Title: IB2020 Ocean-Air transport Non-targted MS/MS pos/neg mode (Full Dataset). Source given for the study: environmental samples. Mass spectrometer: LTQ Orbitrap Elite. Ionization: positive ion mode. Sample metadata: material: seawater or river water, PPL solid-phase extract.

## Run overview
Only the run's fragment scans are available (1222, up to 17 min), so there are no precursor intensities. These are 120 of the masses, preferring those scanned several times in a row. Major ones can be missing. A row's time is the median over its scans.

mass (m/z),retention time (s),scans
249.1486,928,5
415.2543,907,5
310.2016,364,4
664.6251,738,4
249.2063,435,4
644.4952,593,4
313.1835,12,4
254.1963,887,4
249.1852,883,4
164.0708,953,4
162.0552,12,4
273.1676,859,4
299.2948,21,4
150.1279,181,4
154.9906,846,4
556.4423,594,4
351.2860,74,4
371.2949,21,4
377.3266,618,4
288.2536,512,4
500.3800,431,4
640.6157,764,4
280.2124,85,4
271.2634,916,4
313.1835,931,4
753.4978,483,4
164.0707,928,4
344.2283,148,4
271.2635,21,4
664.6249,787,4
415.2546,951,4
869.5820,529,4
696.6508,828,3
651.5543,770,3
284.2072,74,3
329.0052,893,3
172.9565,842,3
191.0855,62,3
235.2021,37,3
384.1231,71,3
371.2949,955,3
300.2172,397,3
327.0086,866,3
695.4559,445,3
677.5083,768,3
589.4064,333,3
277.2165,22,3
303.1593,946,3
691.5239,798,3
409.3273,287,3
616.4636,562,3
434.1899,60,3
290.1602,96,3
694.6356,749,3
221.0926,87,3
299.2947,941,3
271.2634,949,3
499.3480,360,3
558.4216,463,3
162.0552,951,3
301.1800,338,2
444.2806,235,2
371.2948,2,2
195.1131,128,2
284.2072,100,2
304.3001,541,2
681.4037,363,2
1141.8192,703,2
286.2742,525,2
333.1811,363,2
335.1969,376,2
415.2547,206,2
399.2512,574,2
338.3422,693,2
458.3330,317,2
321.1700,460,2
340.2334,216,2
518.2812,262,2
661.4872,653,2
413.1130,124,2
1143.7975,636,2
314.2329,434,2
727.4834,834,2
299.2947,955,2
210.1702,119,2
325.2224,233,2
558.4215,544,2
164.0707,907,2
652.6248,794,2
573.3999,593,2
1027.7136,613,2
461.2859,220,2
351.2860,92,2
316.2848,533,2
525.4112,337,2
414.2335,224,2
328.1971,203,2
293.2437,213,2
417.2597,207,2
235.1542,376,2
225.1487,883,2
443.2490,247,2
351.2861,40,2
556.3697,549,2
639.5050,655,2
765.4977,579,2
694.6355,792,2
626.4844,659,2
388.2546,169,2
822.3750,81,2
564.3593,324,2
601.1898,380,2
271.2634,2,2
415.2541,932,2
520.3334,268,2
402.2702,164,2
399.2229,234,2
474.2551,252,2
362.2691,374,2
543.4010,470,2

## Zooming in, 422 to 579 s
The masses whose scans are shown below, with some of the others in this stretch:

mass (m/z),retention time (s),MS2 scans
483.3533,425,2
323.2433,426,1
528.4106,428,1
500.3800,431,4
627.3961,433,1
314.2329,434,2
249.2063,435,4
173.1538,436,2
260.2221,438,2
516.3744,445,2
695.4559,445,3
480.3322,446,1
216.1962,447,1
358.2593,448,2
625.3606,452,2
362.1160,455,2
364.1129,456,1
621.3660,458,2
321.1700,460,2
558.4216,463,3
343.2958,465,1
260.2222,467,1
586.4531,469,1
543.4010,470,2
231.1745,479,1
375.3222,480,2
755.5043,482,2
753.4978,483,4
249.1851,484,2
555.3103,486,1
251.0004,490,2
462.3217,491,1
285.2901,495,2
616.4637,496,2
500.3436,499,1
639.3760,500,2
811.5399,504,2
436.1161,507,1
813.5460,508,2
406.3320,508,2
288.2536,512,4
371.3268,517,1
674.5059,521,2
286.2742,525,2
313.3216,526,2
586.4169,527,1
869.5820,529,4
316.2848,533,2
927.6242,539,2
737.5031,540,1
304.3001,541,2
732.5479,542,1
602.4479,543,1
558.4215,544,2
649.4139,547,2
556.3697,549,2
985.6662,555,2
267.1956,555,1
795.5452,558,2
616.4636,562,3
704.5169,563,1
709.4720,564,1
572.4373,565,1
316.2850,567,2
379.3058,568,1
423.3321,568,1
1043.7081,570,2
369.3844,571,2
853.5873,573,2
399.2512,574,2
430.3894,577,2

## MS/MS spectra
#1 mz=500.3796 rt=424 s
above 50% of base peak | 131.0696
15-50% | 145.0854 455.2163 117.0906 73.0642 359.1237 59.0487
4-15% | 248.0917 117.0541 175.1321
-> [M+NH4]+ of C24H50O9; a weak lead is PPG (8), CC(O)COC(C)COC(C)COC(C)COC(C)COC(C)COC(C)COC(C)CO or something close to it. (p = 0.58).
Peak assignments: 175.1321 C9H19O3+; 145.0854 C7H13O3+; 131.0696 C6H11O3+; 117.0906 C6H13O2+; 117.0541 C5H9O3+; 73.0642 C4H9O+; 59.0487 C3H7O+
Possible structures for C24H50O9 [M+NH4]+ (probability): PPG (8), CC(O)COC(C)COC(C)COC(C)COC(C)COC(C)COC(C)COC(C)CO 21%; CC(O)COC(C)COC(C)COC(C)COCC(C)OCC(C)OCC(C)OCC(C)O 3%; other 76%

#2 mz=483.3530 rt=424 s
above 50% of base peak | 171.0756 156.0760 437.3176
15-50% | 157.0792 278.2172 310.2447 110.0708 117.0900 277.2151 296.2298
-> Best ion formula, uncertain: C24H51O9+. This scan alone may not settle the call.

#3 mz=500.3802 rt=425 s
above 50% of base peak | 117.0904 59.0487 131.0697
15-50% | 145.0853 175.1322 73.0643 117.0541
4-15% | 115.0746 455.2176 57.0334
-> Likely PPG (8), CC(O)COC(C)COC(C)COC(C)COC(C)COC(C)COC(C)COC(C)CO (C24H50O9, [M+NH4]+). (p = 0.75).
Peak assignments: 175.1322 C9H19O3+; 145.0853 C7H13O3+; 131.0697 C6H11O3+; 117.0904 C6H13O2+; 117.0541 C5H9O3+; 115.0746 C6H11O2+; 73.0643 C4H9O+; 59.0487 C3H7O+; 57.0334 C3H5O+
Possible structures for C24H50O9 [M+NH4]+ (probability): PPG (8), CC(O)COC(C)COC(C)COC(C)COC(C)COC(C)COC(C)COC(C)CO 75%; CC(O)COCC(C)OC(C)(C)OC(C)COCC(C)OC(C)(C)OC(C)COCC(C)O 5%; other 20%

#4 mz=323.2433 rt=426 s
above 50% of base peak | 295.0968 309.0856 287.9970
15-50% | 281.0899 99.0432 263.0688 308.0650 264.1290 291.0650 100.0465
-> Best ion formula, uncertain: C16H35O6+. This scan alone may not settle the call.

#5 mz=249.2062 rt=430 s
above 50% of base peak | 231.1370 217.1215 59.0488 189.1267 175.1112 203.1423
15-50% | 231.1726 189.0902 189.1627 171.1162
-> Best ion formula, uncertain: C13H29O4+. The call may need more than this one scan.

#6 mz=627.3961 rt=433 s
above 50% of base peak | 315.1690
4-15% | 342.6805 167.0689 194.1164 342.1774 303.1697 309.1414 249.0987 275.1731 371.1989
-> Best ion formula, uncertain: C30H59O13+. This ion alone may not settle the call. Some main peaks are unassigned, so the spectrum may be mixed.

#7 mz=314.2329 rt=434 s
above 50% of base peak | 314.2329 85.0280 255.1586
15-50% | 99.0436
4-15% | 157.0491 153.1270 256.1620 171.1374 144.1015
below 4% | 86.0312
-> Level 3: CAR 10:1 | C17H31NO4 | [M+H]+. The chain is known only by its carbons and double bonds.
Peak assignments: 314.2329 C17H32NO4+ precursor; 255.1586 C14H23O4+; 171.1374 C10H19O2+; 157.0491 C7H9O4+; 153.1270 C10H17O+; 144.1015 C7H14NO2+; 99.0436 C5H7O2+; 85.0280 C4H5O2+

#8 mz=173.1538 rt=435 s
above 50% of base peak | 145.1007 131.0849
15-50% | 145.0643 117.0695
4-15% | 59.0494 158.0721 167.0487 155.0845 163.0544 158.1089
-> Ion formula C10H21O2+; adduct and structure open.

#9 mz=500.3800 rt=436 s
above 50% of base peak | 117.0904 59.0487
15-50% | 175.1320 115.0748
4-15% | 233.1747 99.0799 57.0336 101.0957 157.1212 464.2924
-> [M+NH4]+ of C24H50O9; best candidate, uncertain: PPG (8), CC(O)COC(C)COC(C)COC(C)COC(C)COC(C)COC(C)COC(C)CO. (p = 0.70).
Peak assignments: 233.1747 C12H25O4+; 175.1320 C9H19O3+; 157.1212 C9H17O2+; 117.0904 C6H13O2+; 115.0748 C6H11O2+; 101.0957 C6H13O+; 99.0799 C6H11O+; 59.0487 C3H7O+; 57.0336 C3H5O+
Possible structures for C24H50O9 [M+NH4]+ (probability): PPG (8), CC(O)COC(C)COC(C)COC(C)COC(C)COC(C)COC(C)COC(C)CO 70%; CC(O)COC(C)COC(C)COC(C)COCC(C)OCC(C)OCC(C)OCC(C)O 6%; other 24%

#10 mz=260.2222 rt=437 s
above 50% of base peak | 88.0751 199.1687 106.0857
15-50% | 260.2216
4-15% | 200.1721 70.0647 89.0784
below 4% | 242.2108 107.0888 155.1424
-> Likely N,N-bis(2-hydroxyethyl)decanamide, CCCCCCCCCC(=O)N(CCO)CCO (C14H29NO3, [M+H]+). (p = 0.77).
Peak assignments: 260.2216 C14H30NO3+ precursor; 199.1687 C12H23O2+; 106.0857 C4H12NO2+ (*N(CCO)CCO); 88.0751 C4H10NO+; 70.0647 C4H8N+
Possible structures for C14H29NO3 [M+H]+ (probability): N,N-bis(2-hydroxyethyl)decanamide, CCCCCCCCCC(=O)N(CCO)CCO 77%; other 23%

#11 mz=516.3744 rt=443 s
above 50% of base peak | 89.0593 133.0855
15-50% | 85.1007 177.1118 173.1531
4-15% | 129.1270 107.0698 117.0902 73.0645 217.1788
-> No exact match. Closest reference: Polidocanol, CCCCCCCCCCCCOCCOCCOCCOCCOCCOCCOCCOCCOCCO ([M+NH4]+ 600.4681), shifted by -84.0939 (-C6H12). Ion C24H54NO10+, neutral C24H50O10. Reads as C6H12 fewer (shorter chain). The link is tentative.
Peak assignments: 217.1788 C12H25O3+; 177.1118 C8H17O4+; 173.1531 C10H21O2+; 133.0855 C6H13O3+; 129.1270 C8H17O+; 117.0902 C6H13O2+; 107.0698 C4H11O3+; 89.0593 C4H9O2+; 85.1007 C6H13+; 73.0645 C4H9O+

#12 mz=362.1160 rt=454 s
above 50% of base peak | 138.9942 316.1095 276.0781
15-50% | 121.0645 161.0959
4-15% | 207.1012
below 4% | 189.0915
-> bezafibrate, C19H20ClNO4, [M+H]+, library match (level 2). SMILES c1(Cl)ccc(C(=O)NCCc2ccc(OC(C)(C)C(=O)O)cc2)cc1.
Peak assignments: 316.1095 C18H19ClNO2+; 276.0781 C15H15ClNO2+ (*Oc1ccc(CCNC(=O)c2ccc(Cl)cc2)cc1); 207.1012 C12H15O3+ (*CCc1ccc(OC(C)(C)C(=O)O)cc1); 161.0959 C11H13O+; 138.9942 C7H4ClO+ (*C(=O)c1ccc(Cl)cc1); 121.0645 C8H9O+

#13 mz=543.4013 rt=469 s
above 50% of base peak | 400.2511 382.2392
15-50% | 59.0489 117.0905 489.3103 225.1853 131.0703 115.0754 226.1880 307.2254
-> By mass alone: 131.0703 C6H11O3+, 117.0905 C6H13O2+, 115.0754 C6H11O2+, 59.0489 C3H7O+.

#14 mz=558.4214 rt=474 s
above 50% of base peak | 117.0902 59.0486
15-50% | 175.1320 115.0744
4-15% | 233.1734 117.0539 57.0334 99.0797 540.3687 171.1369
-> C27H56O10, seen as [M+NH4]+; assigned to PPG (9), CC(O)COC(C)COC(C)COC(C)COC(C)COC(C)COC(C)COC(C)COC(C)CO. (p = 0.90).
Peak assignments: 233.1734 C12H25O4+; 175.1320 C9H19O3+; 171.1369 C10H19O2+; 117.0902 C6H13O2+; 117.0539 C5H9O3+; 115.0744 C6H11O2+; 99.0797 C6H11O+; 59.0486 C3H7O+; 57.0334 C3H5O+
Possible structures for C27H56O10 [M+NH4]+ (probability): PPG (9), CC(O)COC(C)COC(C)COC(C)COC(C)COC(C)COC(C)COC(C)COC(C)CO 90%; other 10%

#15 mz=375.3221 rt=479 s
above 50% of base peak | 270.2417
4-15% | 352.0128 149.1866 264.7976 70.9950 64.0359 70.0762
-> Best ion formula, uncertain: C20H43N2O4+. (p = 0.73).
Peak assignments: 270.2417 C16H32NO2+

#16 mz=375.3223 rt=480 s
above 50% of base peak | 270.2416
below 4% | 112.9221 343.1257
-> Ion formula C20H43N2O4+; adduct and structure open. (p = 0.93).
Peak assignments: 270.2416 C16H32NO2+

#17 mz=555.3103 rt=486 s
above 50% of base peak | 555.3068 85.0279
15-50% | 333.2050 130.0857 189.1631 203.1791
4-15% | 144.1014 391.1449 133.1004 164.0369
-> By mass alone: 144.1014 C7H14NO2+, 133.1004 C10H13+, 130.0857 C6H12NO2+, 85.0279 C4H5O2+.

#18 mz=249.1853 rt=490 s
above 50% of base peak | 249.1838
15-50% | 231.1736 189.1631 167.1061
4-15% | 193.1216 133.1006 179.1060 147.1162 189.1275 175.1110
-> Likely formula C16H24O2 ([M+H]+, ion C16H25O2+). (p = 0.91).
Peak assignments: 249.1838 C16H25O2+ precursor; 231.1736 C16H23O+; 193.1216 C12H17O2+; 189.1631 C14H21+; 189.1275 C13H17O+; 179.1060 C11H15O2+; 175.1110 C12H15O+; 167.1061 C10H15O2+; 147.1162 C11H15+; 133.1006 C10H13+

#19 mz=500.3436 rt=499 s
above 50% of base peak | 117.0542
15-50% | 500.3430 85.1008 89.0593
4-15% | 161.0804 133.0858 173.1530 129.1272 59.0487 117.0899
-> [M+NH4]+ of C23H46O10; best candidate, uncertain: CCCCCCOCCOCCOCCOCCOCCOCCOCCOCC(=O)OC. (p = 0.63).
Peak assignments: 500.3430 C23H50NO10+ precursor; 173.1530 C10H21O2+; 161.0804 C7H13O4+; 133.0858 C6H13O3+; 129.1272 C8H17O+; 117.0899 C6H13O2+; 117.0542 C5H9O3+; 89.0593 C4H9O2+; 85.1008 C6H13+; 59.0487 C3H7O+
Possible structures for C23H46O10 [M+NH4]+ (probability): CCCCCCOCCOCCOCCOCCOCCOCCOCCOCC(=O)OC 63%; CCCCCCOCCOCCOCCOCCOCCOCCOCCOCCC(=O)O 5%; other 32%

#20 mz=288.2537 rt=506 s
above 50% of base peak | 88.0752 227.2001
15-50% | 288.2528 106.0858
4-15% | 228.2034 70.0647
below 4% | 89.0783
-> Lauryl diethanolamide, CCCCCCCCCCCC(=O)N(CCO)CCO or a close isomer (C16H33NO3, [M+H]+). (p = 0.96).
Peak assignments: 288.2528 C16H34NO3+ precursor; 227.2001 C14H27O2+; 106.0858 C4H12NO2+; 88.0752 C4H10NO+; 70.0647 C4H8N+
Possible structures for C16H33NO3 [M+H]+ (probability): Lauryl diethanolamide, CCCCCCCCCCCC(=O)N(CCO)CCO 15%; other 85%

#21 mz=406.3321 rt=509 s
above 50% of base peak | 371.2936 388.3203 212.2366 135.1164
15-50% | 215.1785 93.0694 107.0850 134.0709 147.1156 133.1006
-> Likely formula C25H43NO3 ([M+H]+, ion C25H44NO3+). (p = 0.86).
Peak assignments: 388.3203 C25H42NO2+; 371.2936 C25H39O2+; 215.1785 C16H23+; 212.2366 C14H30N+; 147.1156 C11H15+; 135.1164 C10H15+; 133.1006 C10H13+; 107.0850 C8H11+; 93.0694 C7H9+
Possible structures for C25H43NO3 [M+H]+ (probability): COC(=O)CCC(C)C1CCC2C3CCC4CC(N)CCC4(C)C3CC(O)C12C (in silico) 11%; COC(=O)CCC(C)C1CCC2C3C(O)CC4CC(N)CCC4(C)C3CCC12C 4%; COC(=O)CCC(C)C1CCC2C3CCC4CC(O)CCC4(C)C3CC(N)C12C 3%; other 82%

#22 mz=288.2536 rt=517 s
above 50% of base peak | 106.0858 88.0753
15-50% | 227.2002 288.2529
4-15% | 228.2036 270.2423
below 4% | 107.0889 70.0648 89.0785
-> Level 2: Lauryl diethanolamide | C16H33NO3 | [M+H]+ | C(CCC)CCCCCCCC(=O)N(CCO)CCO Chain isomers are possible.
Peak assignments: 288.2529 C16H34NO3+ precursor; 270.2423 C16H32NO2+; 227.2002 C14H27O2+; 106.0858 C4H12NO2+; 88.0753 C4H10NO+; 70.0648 C4H8N+

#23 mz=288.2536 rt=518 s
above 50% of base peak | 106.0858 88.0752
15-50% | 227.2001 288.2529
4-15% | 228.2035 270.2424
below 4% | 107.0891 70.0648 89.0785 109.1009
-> Neutral formula C16H33NO3 ([M+H]+); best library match Lauryl diethanolamide, SMILES CCCCCCCCCCCC(=O)N(CCO)CCO. Branching and double-bond position are not determined by this spectrum.
Peak assignments: 288.2529 C16H34NO3+ precursor; 270.2424 C16H32NO2+; 227.2001 C14H27O2+; 106.0858 C4H12NO2+; 88.0752 C4H10NO+; 70.0648 C4H8N+

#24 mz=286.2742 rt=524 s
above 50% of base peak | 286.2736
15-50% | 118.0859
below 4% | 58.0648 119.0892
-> Likely formula C17H36NO2 ([M]+, ion C17H36NO2+). (p = 0.83).
Peak assignments: 286.2736 C17H36NO2+ precursor; 118.0859 C5H12NO2+; 58.0648 C3H8N+
Possible structures for C17H36NO2 [M]+ (probability): (2-dodecoxy-2-oxoethyl)-trimethylazanium, CCCCCCCCCCCCOC(=O)C[N+](C)(C)C 29%; dodecyl-(2-methoxy-2-oxoethyl)-dimethylazanium, CCCCCCCCCCCC[N+](C)(C)CC(=O)OC 5%; other 66%

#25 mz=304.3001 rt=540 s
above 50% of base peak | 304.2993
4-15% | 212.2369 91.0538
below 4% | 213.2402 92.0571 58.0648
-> Benzododecinium, CCCCCCCCCCCC[N+](C)(C)Cc1ccccc1 or a close isomer (C21H38N, [M]+). (p = 0.93).
Peak assignments: 304.2993 C21H38N+ precursor; 212.2369 C14H30N+; 91.0538 C7H7+; 58.0648 C3H8N+

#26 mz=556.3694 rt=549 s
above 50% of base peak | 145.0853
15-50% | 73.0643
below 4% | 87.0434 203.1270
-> Likely formula C26H50O11 ([M+NH4]+, ion C26H54NO11+). (p = 0.74).
Peak assignments: 145.0853 C7H13O3+; 73.0643 C4H9O+

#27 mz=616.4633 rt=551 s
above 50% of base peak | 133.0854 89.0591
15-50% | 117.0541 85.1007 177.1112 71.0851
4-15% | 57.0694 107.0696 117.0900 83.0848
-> [M+NH4]+ of C30H62O11; a weak lead is CCCCCCCCCCOCCOCCOCCOCCOCCOCCOCCOCCOCCOCCO or something close to it. (p = 0.58).
Peak assignments: 177.1112 C8H17O4+; 133.0854 C6H13O3+; 117.0900 C6H13O2+; 117.0541 C5H9O3+; 107.0696 C4H11O3+; 89.0591 C4H9O2+; 85.1007 C6H13+; 83.0848 C6H11+; 71.0851 C5H11+; 57.0694 C4H9+

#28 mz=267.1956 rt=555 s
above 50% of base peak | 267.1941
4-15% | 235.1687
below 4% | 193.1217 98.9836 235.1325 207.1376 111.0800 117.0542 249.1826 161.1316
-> Likely formula C16H26O3 ([M+H]+, ion C16H27O3+). (p = 0.81).
Peak assignments: 267.1941 C16H27O3+ precursor; 235.1687 C15H23O2+; 207.1376 C13H19O2+; 193.1217 C12H17O2+; 161.1316 C12H17+; 117.0542 C5H9O3+; 111.0800 C7H11O+

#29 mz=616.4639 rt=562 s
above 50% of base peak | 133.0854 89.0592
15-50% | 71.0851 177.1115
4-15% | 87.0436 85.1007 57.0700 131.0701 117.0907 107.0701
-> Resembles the [M+NH4]+ spectrum of Polidocanol (CCCCCCCCCCCCOCCOCCOCCOCCOCCOCCOCCOCCOCCO, m/z 600.4681); the precursor differs by +O. That gives C30H62O11 ([M+NH4]+). Probably an extra oxygen (hydroxylated or oxidized form); the site is not known. Treat the relationship as a lead only.
Peak assignments: 177.1115 C8H17O4+; 133.0854 C6H13O3+; 131.0701 C6H11O3+; 117.0907 C6H13O2+; 107.0701 C4H11O3+; 89.0592 C4H9O2+; 87.0436 C4H7O2+; 85.1007 C6H13+; 71.0851 C5H11+; 57.0700 C4H9+

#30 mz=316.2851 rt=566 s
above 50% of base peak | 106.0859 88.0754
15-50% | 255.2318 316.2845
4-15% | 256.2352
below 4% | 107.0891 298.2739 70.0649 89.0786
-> Likely N,N-bis(2-hydroxyethyl)tetradecanamide, CCCCCCCCCCCCCC(=O)N(CCO)CCO or a close isomer (C18H37NO3, [M+H]+). (p = 0.73).
Peak assignments: 316.2845 C18H38NO3+ precursor; 255.2318 C16H31O2+; 106.0859 C4H12NO2+; 88.0754 C4H10NO+

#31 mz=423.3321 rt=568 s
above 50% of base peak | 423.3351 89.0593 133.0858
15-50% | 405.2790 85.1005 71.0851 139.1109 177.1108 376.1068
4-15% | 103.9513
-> Likely formula C22H46O7 ([M+H]+, ion C22H47O7+). (p = 0.85).
Peak assignments: 423.3351 C22H47O7+ precursor; 177.1108 C8H17O4+; 139.1109 C9H15O+; 133.0858 C6H13O3+; 89.0593 C4H9O2+; 85.1005 C6H13+; 71.0851 C5H11+
Possible structures for C22H46O7 [M+H]+ (probability): CCCCCCCCCCOCCOCCOCCOCCOCCOCCO 38%; other 62%

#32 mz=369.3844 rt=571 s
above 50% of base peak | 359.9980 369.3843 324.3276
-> Ion formula C23H49N2O+; adduct and structure open. This scan alone may not settle the call.

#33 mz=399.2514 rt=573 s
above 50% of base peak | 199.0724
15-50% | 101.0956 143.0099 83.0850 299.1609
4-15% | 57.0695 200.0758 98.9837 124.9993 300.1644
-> Neutral formula C18H39O7P ([M+H]+); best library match Tri(butoxyethyl)phosphate, SMILES CCCCOCCOP(=O)(OCCOCCCC)OCCOCCCC.
Peak assignments: 299.1609 C12H28O6P+; 199.0724 C6H16O5P+; 143.0099 C2H8O5P+; 124.9993 C2H6O4P+; 101.0956 C6H13O+; 98.9837 H4O4P+; 83.0850 C6H11+; 57.0695 C4H9+

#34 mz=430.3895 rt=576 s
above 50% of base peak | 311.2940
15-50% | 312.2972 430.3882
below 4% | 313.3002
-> [M]+ of C25H52NO4; a weak lead is bis(2-hydroxyethyl)-methyl-(2-octadecanoyloxyethyl)azanium, CCCCCCCCCCCCCCCCCC(=O)OCC[N+](C)(CCO)CCO or something close to it. (p = 0.62).
Peak assignments: 430.3882 C25H52NO4+ precursor; 311.2940 C20H39O2+

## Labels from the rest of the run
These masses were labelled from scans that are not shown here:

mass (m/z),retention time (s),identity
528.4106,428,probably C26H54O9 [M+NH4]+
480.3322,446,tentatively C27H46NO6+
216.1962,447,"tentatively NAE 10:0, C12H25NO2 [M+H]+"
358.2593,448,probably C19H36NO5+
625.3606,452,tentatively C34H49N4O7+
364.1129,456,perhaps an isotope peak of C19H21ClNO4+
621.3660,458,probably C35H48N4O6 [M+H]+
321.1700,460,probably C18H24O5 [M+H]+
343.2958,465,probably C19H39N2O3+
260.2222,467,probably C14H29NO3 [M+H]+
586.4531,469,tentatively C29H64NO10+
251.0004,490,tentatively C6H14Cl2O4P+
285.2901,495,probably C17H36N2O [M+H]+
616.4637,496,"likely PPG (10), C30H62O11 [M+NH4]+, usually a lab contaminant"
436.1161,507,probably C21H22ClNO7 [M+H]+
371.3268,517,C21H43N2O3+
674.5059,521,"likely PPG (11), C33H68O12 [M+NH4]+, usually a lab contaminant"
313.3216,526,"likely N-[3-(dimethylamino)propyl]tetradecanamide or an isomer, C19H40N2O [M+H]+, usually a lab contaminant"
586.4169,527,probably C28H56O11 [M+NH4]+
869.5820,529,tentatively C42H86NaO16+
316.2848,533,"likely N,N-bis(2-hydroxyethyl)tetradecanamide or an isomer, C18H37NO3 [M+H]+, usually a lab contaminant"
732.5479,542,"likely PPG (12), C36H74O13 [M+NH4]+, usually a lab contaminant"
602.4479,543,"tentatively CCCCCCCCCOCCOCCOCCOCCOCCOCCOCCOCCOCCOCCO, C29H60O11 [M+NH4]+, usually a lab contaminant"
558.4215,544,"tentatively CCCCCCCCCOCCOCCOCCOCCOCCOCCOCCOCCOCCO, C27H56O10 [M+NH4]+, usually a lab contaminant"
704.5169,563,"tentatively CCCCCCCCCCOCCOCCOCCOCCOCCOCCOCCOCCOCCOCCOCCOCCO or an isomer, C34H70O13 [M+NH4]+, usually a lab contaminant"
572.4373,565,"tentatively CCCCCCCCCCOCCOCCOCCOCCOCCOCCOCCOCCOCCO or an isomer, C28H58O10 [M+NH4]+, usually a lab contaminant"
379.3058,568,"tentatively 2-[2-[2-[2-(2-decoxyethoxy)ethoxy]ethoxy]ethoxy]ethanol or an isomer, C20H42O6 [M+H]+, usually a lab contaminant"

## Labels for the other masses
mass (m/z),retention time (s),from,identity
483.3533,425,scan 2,tentatively C24H51O9+
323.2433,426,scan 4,tentatively C16H35O6+
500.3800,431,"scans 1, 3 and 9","likely PPG (8), C24H50O9 [M+NH4]+, usually a lab contaminant"
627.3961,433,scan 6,tentatively C30H59O13+ (the spectrum may be mixed)
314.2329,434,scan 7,"CAR 10:1, C17H31NO4 [M+H]+"
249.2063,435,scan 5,tentatively C13H29O4+
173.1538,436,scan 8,probably C10H21O2+
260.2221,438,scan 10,"likely N,N-bis(2-hydroxyethyl)decanamide, C14H29NO3 [M+H]+, usually a lab contaminant"
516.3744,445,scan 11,"probably C24H50O10 [M+NH4]+, in a PEG-type series, so probably a contaminant"
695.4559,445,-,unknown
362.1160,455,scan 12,"putatively bezafibrate, C19H20ClNO4 [M+H]+"
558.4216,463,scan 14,"PPG (9), C27H56O10 [M+NH4]+, usually a lab contaminant"
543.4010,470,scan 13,unknown
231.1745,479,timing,probably [M+H-H2O]+ of the molecule that gives 249.1851 (C16H24O2)
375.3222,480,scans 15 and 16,tentatively C20H43N2O4+
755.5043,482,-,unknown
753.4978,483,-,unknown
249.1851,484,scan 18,probably C16H24O2 [M+H]+
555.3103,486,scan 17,unknown
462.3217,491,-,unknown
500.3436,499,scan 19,"tentatively CCCCCCOCCOCCOCCOCCOCCOCCOCCOCC(=O)OC, C23H46O10 [M+NH4]+, usually a lab contaminant"
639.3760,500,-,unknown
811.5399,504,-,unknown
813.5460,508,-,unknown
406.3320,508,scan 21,probably C25H43NO3 [M+H]+
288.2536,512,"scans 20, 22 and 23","Lauryl diethanolamide or an isomer, C16H33NO3 [M+H]+, usually a lab contaminant"
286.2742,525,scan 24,probably C17H36NO2 [M]+
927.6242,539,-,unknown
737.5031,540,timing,"probably [M+Na]+ of the molecule that gives 732.5479 (likely PPG (12)), usually a lab contaminant"
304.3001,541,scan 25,"Benzododecinium or an isomer, C21H38N [M]+, usually a lab contaminant"
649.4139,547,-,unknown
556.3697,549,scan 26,probably C26H50O11 [M+NH4]+
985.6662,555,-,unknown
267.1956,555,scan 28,probably C16H26O3 [M+H]+
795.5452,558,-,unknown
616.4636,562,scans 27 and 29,"tentatively CCCCCCCCCCOCCOCCOCCOCCOCCOCCOCCOCCOCCOCCO or an isomer, C30H62O11 [M+NH4]+, usually a lab contaminant"
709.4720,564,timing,"probably [M+Na]+ of the molecule that gives 704.5169 (C34H70O13), usually a lab contaminant"
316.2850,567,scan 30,"likely N,N-bis(2-hydroxyethyl)tetradecanamide or an isomer, C18H37NO3 [M+H]+, usually a lab contaminant"
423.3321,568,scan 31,probably C22H46O7 [M+H]+
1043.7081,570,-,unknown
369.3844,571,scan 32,probably C23H49N2O+
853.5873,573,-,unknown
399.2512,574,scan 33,"putatively Tri(butoxyethyl)phosphate, C18H39O7P [M+H]+, usually a lab contaminant"
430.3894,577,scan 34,"tentatively bis(2-hydroxyethyl)-methyl-(2-octadecanoyloxyethyl)azanium or an isomer, C25H52NO4 [M]+, usually a lab contaminant"

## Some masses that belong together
- At 484 s, 2 masses probably come from one molecule, C16H24O2: 249.1851 [M+H]+ and 231.1745 [M+H-H2O]+.
- At 542 s, 2 masses probably come from one molecule, likely PPG (12) (C36H74O13), usually a lab contaminant: 732.5479 [M+NH4]+ and 737.5031 [M+Na]+.
- At 563 s, 2 masses probably come from one molecule, tentatively CCCCCCCCCCOCCOCCOCCOCCOCCOCCOCCOCCOCCOCCOCCOCCO or an isomer (C34H70O13), usually a lab contaminant: 704.5169 [M+NH4]+ and 709.4720 [M+Na]+.